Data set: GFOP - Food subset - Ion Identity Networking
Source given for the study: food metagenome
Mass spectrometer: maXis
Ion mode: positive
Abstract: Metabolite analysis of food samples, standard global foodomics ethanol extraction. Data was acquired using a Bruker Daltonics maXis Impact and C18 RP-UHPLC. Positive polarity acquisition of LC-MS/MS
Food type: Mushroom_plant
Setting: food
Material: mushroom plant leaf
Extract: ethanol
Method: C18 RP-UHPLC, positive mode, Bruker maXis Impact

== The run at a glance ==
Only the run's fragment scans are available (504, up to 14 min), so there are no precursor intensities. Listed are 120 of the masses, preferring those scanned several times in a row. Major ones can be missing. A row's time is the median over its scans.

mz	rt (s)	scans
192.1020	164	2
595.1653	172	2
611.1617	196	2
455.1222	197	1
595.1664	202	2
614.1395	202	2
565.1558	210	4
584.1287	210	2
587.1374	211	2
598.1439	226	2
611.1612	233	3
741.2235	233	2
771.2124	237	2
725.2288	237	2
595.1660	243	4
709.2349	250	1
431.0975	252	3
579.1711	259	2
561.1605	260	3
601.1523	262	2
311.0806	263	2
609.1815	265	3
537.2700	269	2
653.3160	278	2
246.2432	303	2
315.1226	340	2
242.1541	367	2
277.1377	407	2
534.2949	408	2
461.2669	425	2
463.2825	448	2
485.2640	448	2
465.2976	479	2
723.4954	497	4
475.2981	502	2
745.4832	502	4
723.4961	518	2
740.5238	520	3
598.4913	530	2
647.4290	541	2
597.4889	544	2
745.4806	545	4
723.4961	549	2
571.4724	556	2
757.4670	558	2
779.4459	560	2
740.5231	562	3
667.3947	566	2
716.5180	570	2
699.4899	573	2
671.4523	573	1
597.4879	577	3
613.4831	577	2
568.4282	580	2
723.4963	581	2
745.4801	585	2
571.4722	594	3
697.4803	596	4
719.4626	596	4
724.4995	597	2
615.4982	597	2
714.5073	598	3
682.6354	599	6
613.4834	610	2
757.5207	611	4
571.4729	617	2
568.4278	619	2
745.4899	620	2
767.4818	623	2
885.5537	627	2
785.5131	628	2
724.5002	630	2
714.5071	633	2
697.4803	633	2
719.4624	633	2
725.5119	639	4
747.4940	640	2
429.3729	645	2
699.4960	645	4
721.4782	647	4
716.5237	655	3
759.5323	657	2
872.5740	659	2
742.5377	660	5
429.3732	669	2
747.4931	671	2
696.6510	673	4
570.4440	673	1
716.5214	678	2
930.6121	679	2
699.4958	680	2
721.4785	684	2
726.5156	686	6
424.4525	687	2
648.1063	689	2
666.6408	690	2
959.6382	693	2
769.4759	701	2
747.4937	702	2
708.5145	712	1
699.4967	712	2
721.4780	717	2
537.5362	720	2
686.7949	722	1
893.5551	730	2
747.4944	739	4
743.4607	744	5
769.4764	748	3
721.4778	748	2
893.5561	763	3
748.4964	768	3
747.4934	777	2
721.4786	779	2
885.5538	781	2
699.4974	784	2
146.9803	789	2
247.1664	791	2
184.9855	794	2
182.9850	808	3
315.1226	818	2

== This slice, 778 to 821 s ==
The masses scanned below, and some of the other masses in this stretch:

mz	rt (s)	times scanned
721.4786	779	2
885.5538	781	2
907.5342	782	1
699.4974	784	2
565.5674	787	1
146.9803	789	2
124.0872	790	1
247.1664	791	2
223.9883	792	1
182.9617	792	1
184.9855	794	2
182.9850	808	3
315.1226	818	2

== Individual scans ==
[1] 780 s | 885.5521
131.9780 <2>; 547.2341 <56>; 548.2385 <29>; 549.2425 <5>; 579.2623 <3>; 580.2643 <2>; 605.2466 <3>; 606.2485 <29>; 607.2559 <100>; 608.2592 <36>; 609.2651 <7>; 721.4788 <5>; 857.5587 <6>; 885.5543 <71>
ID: Ion C55H73N4O6+, likely [M+H]+ of C55H72N4O6; structure open. Estimated probability 0.90. Likely class: Tetrapyrroles and derivatives.
Peak formulas, by exact mass:
- 885.5543 C55H73N4O6+ (precursor)
- 857.5587 C54H73N4O5+ loss of CO
- 607.2559 C35H35N4O6+
- 606.2485 C35H34N4O6+•
- 547.2341 C33H31N4O4+

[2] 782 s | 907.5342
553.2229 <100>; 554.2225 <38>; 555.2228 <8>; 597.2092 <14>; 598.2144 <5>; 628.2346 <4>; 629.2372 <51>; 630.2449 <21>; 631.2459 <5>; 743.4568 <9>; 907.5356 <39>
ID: Appears at about the same time as scan 1, and the two masses fit one molecule, C55H72N4O6, as [M+H]+ there and [M+Na]+ here. That would make the ion C55H72N4NaO6+.
Chance of each structure for C55H72N4O6 [M+Na]+:
- 0.12 Pheophytin-b, C=Cc1c(C)c2cc3nc(c4c5[nH]c(cc6nc(cc1[nH]2)C(C=O)=C6CC)c(C)c5C(=O)C4C(=O)OC)C(CCC(=O)OCC=C(C)CCCC(C)CCCC(C)CCCC(C)C)C3C
- 0.88 other
Peak formulas, by exact mass:
- 907.5356 C55H72N4NaO6+ (precursor)
- 630.2449 C35H35N4NaO6+•
- 629.2372 C35H34N4NaO6+
- 597.2092 C34H30N4NaO5+
- 553.2229 C35H29N4O3+

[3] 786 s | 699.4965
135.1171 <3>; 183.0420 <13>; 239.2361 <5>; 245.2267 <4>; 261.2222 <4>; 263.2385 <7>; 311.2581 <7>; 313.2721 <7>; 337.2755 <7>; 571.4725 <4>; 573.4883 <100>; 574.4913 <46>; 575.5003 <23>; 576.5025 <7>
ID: Ion C39H72O8P+, likely [M+H]+ of C39H71O8P; structure open. Estimated probability 0.94. Likely class: Glycerophospholipids.
Peak formulas, by exact mass:
- 573.4883 C37H65O4+
- 571.4725 C37H63O4+
- 311.2581 C19H35O3+
- 261.2222 C18H29O+
- 239.2361 C16H31O+
- 183.0420 C5H12O5P+

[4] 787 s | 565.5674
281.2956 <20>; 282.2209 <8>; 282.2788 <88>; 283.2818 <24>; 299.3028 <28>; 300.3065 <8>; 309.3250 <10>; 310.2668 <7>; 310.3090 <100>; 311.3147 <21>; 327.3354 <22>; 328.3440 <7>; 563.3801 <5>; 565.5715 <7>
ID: The ion is C36H73N2O2+.

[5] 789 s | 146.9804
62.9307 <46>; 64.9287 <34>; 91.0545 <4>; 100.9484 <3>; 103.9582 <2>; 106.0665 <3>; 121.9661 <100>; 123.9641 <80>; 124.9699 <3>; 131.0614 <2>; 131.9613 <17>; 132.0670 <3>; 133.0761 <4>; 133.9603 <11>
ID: Reads as inorganic or metal-containing ion. Estimated probability 0.80.

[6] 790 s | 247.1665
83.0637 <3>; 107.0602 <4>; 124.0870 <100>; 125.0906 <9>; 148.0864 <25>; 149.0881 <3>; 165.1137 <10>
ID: Best ion formula, uncertain: C12H19N6+. Estimated probability 0.74.
Peak formulas, by exact mass:
- 165.1137 C8H13N4+ loss of C4H6N2
- 148.0864 C8H10N3+ loss of C4H9N3
- 124.0870 C6H10N3+
- 107.0602 C6H7N2+

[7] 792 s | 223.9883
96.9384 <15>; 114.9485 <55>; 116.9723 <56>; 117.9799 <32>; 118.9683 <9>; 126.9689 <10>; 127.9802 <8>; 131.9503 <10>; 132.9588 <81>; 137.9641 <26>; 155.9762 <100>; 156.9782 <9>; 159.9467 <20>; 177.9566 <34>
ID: Reads as inorganic or metal-containing ion. Estimated probability 0.80.

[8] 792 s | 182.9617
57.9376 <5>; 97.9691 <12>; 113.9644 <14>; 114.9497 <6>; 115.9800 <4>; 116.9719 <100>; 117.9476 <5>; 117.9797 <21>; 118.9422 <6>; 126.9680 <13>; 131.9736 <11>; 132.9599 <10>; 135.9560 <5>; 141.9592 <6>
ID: Reads as inorganic or metal-containing ion. Estimated probability 0.80.

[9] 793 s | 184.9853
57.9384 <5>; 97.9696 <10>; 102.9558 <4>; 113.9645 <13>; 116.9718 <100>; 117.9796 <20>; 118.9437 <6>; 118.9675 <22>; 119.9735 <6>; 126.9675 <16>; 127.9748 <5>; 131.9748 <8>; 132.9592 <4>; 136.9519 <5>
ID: Reads as inorganic or metal-containing ion. Estimated probability 0.80.

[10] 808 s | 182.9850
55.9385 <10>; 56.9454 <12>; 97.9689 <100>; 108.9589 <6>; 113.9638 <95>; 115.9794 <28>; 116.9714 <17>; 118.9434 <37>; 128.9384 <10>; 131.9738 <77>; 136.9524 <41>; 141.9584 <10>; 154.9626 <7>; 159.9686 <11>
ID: Reads as inorganic or metal-containing ion. Estimated probability 0.80.

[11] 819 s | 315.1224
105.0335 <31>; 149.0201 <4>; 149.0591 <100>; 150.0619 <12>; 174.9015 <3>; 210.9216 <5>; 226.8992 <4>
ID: [M+H]+ of C18H18O5; probably Diethylene glycol dibenzoate, O=C(OCCOCCOC(=O)c1ccccc1)c1ccccc1 or a near isomer. Estimated probability 0.89.
Chance of each structure for C18H18O5 [M+H]+:
- 0.42 Diethylene glycol dibenzoate, O=C(OCCOCCOC(=O)c1ccccc1)c1ccccc1
- 0.58 other
Peak formulas, by exact mass:
- 149.0591 C9H9O2+
- 105.0335 C7H5O+

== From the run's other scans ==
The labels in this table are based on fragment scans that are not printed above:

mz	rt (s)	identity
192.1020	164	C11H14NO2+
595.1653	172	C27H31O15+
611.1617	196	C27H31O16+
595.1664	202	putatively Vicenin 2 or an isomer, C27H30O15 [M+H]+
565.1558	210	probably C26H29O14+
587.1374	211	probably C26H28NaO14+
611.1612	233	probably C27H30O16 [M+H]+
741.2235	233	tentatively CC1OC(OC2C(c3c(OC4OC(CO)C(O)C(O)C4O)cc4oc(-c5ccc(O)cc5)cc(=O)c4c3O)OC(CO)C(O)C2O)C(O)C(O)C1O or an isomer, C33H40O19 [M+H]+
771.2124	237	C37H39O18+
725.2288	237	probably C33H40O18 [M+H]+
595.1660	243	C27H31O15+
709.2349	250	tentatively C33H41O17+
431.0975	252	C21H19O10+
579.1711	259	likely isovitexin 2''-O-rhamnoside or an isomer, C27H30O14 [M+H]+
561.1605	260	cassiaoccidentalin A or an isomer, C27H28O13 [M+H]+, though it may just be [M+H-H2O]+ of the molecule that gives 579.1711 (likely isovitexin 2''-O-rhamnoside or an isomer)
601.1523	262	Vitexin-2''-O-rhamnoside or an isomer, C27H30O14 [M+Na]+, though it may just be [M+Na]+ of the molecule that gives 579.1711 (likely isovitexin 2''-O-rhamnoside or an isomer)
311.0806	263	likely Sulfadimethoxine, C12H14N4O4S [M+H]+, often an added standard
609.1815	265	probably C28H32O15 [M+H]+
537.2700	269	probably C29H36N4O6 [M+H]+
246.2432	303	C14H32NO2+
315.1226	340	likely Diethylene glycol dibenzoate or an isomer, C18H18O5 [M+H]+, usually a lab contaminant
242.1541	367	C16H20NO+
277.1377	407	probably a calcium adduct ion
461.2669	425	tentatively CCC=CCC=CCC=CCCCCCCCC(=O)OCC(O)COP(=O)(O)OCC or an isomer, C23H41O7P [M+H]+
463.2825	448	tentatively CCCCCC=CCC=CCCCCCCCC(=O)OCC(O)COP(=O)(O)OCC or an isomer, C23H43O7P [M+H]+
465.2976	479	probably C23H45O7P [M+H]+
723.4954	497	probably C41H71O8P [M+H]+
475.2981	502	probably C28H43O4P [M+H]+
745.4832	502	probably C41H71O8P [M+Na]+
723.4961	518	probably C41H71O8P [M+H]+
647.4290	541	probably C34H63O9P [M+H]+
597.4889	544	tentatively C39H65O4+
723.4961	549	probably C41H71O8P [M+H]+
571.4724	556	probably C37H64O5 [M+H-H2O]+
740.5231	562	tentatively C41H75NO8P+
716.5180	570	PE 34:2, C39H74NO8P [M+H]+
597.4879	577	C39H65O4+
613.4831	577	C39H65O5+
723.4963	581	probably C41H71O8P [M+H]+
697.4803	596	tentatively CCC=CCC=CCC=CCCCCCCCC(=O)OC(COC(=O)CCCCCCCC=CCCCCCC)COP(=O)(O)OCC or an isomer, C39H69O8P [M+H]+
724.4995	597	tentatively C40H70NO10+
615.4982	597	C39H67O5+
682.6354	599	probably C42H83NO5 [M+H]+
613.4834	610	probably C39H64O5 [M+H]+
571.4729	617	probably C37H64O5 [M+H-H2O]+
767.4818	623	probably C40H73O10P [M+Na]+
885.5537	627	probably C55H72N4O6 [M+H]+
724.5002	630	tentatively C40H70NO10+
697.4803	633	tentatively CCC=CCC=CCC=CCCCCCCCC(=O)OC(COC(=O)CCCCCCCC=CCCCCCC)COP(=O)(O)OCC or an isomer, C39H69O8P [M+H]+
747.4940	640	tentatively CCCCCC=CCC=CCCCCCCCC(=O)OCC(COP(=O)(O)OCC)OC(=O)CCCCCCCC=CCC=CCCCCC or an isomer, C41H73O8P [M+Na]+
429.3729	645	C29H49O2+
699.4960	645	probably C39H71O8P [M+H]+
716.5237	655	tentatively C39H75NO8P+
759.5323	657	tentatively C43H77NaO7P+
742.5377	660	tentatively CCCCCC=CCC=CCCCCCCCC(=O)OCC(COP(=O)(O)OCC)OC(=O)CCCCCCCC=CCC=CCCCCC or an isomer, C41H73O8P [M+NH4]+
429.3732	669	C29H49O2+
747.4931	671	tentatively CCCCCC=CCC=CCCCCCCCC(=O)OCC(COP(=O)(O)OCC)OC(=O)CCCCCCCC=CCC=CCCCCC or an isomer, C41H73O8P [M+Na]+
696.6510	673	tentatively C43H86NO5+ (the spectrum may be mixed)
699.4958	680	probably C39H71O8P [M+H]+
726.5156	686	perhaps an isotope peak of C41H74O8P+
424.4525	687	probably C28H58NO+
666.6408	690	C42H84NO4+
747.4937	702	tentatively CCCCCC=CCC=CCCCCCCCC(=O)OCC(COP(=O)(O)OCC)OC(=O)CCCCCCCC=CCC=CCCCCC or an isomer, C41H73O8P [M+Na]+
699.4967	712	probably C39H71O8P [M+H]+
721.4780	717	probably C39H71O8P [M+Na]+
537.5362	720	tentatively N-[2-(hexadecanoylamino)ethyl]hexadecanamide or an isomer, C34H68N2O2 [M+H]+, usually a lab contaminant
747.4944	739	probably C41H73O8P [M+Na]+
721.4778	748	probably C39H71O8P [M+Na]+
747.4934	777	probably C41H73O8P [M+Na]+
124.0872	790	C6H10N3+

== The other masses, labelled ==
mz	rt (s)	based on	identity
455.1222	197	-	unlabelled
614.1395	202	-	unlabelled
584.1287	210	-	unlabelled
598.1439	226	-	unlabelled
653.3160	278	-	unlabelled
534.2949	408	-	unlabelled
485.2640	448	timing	probably [M+Na]+ of the molecule that gives 463.2825 (tentatively CCCCCC=CCC=CCCCCCCCC(=O)OCC(O)COP(=O)(O)OCC or an isomer)
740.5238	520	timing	probably [M+NH4]+ of the molecule that gives 723.4961 (C41H71O8P)
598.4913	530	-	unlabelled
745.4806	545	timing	probably [M+Na]+ of the molecule that gives 723.4961 (C41H71O8P)
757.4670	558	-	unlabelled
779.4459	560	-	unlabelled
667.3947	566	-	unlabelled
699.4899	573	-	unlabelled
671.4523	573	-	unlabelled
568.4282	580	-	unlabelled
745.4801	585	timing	probably [M+Na]+ of the molecule that gives 723.4963 (C41H71O8P)
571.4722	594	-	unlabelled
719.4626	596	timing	probably [M+Na]+ of the molecule that gives 697.4803 (C39H69O8P)
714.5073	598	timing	probably [M+NH4]+ of the molecule that gives 697.4803 (C39H69O8P)
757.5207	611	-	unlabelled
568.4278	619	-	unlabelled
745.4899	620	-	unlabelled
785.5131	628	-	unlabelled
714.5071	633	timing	probably [M+NH4]+ of the molecule that gives 697.4803 (C39H69O8P)
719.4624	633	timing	probably [M+Na]+ of the molecule that gives 697.4803 (C39H69O8P)
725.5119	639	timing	probably [M+H]+ of the molecule that gives 747.4940 (C41H73O8P)
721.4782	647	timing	probably [M+Na]+ of the molecule that gives 699.4960 (C39H71O8P)
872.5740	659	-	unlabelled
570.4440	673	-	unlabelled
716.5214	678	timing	probably [M+NH4]+ of the molecule that gives 699.4958 (C39H71O8P)
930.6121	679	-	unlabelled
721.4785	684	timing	probably [M+Na]+ of the molecule that gives 699.4958 (C39H71O8P)
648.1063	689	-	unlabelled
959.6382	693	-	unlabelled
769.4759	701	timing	probably [M+2Na-H]+ of the molecule that gives 747.4937 (C41H73O8P)
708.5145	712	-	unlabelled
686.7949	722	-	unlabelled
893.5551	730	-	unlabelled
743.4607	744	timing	probably [M+2Na-H]+ of the molecule that gives 721.4778 (C39H71O8P)
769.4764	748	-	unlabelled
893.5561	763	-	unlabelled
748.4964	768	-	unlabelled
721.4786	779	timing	probably [M+Na]+ of the molecule that gives 699.4974 (C39H71O8P)
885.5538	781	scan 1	probably C55H72N4O6 [M+H]+
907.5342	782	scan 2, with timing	probably [M+Na]+ of the molecule that gives 885.5538 (C55H72N4O6)
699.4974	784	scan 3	probably C39H71O8P [M+H]+
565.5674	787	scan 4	probably C36H73N2O2+
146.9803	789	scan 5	probably an inorganic or metal-containing ion
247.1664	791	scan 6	tentatively C12H19N6+
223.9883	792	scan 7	probably an inorganic or metal-containing ion
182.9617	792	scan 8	probably an inorganic or metal-containing ion
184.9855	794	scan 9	probably an inorganic or metal-containing ion
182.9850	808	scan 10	probably an inorganic or metal-containing ion
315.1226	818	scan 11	likely Diethylene glycol dibenzoate or an isomer, C18H18O5 [M+H]+, usually a lab contaminant

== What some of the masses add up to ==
- At 448 s, 2 masses probably come from one molecule, tentatively CCCCCC=CCC=CCCCCCCCC(=O)OCC(O)COP(=O)(O)OCC or an isomer (C23H43O7P): 463.2825 [M+H]+ and 485.2640 [M+Na]+.
- At 518 s, 2 masses probably come from one molecule, C41H71O8P: 723.4961 [M+H]+ and 740.5238 [M+NH4]+.
- At 549 s, 2 masses probably come from one molecule, C41H71O8P: 723.4961 [M+H]+ and 745.4806 [M+Na]+.
- At 581 s, 2 masses probably come from one molecule, C41H71O8P: 723.4963 [M+H]+ and 745.4801 [M+Na]+.
- At 596 s, 3 masses probably come from one molecule, tentatively CCC=CCC=CCC=CCCCCCCCC(=O)OC(COC(=O)CCCCCCCC=CCCCCCC)COP(=O)(O)OCC or an isomer (C39H69O8P): 697.4803 [M+H]+, 719.4626 [M+Na]+ and 714.5073 [M+NH4]+.
- At 633 s, 3 masses probably come from one molecule, tentatively CCC=CCC=CCC=CCCCCCCCC(=O)OC(COC(=O)CCCCCCCC=CCCCCCC)COP(=O)(O)OCC or an isomer (C39H69O8P): 697.4803 [M+H]+, 719.4624 [M+Na]+ and 714.5071 [M+NH4]+.
- At 640 s, 2 masses probably come from one molecule, tentatively CCCCCC=CCC=CCCCCCCCC(=O)OCC(COP(=O)(O)OCC)OC(=O)CCCCCCCC=CCC=CCCCCC or an isomer (C41H73O8P): 747.4940 [M+Na]+ and 725.5119 [M+H]+.
- At 645 s, 2 masses probably come from one molecule, C39H71O8P: 699.4960 [M+H]+ and 721.4782 [M+Na]+.
- At 680 s, 3 masses probably come from one molecule, C39H71O8P: 699.4958 [M+H]+, 721.4785 [M+Na]+ and 716.5214 [M+NH4]+.
- At 702 s, 2 masses probably come from one molecule, tentatively CCCCCC=CCC=CCCCCCCCC(=O)OCC(COP(=O)(O)OCC)OC(=O)CCCCCCCC=CCC=CCCCCC or an isomer (C41H73O8P): 747.4937 [M+Na]+ and 769.4759 [M+2Na-H]+.
- At 748 s, 2 masses probably come from one molecule, C39H71O8P: 721.4778 [M+Na]+ and 743.4607 [M+2Na-H]+.
- At 781 s, 2 masses probably come from one molecule, C55H72N4O6: 885.5538 [M+H]+ and 907.5342 [M+Na]+.
- At 784 s, 2 masses probably come from one molecule, C39H71O8P: 699.4974 [M+H]+ and 721.4786 [M+Na]+.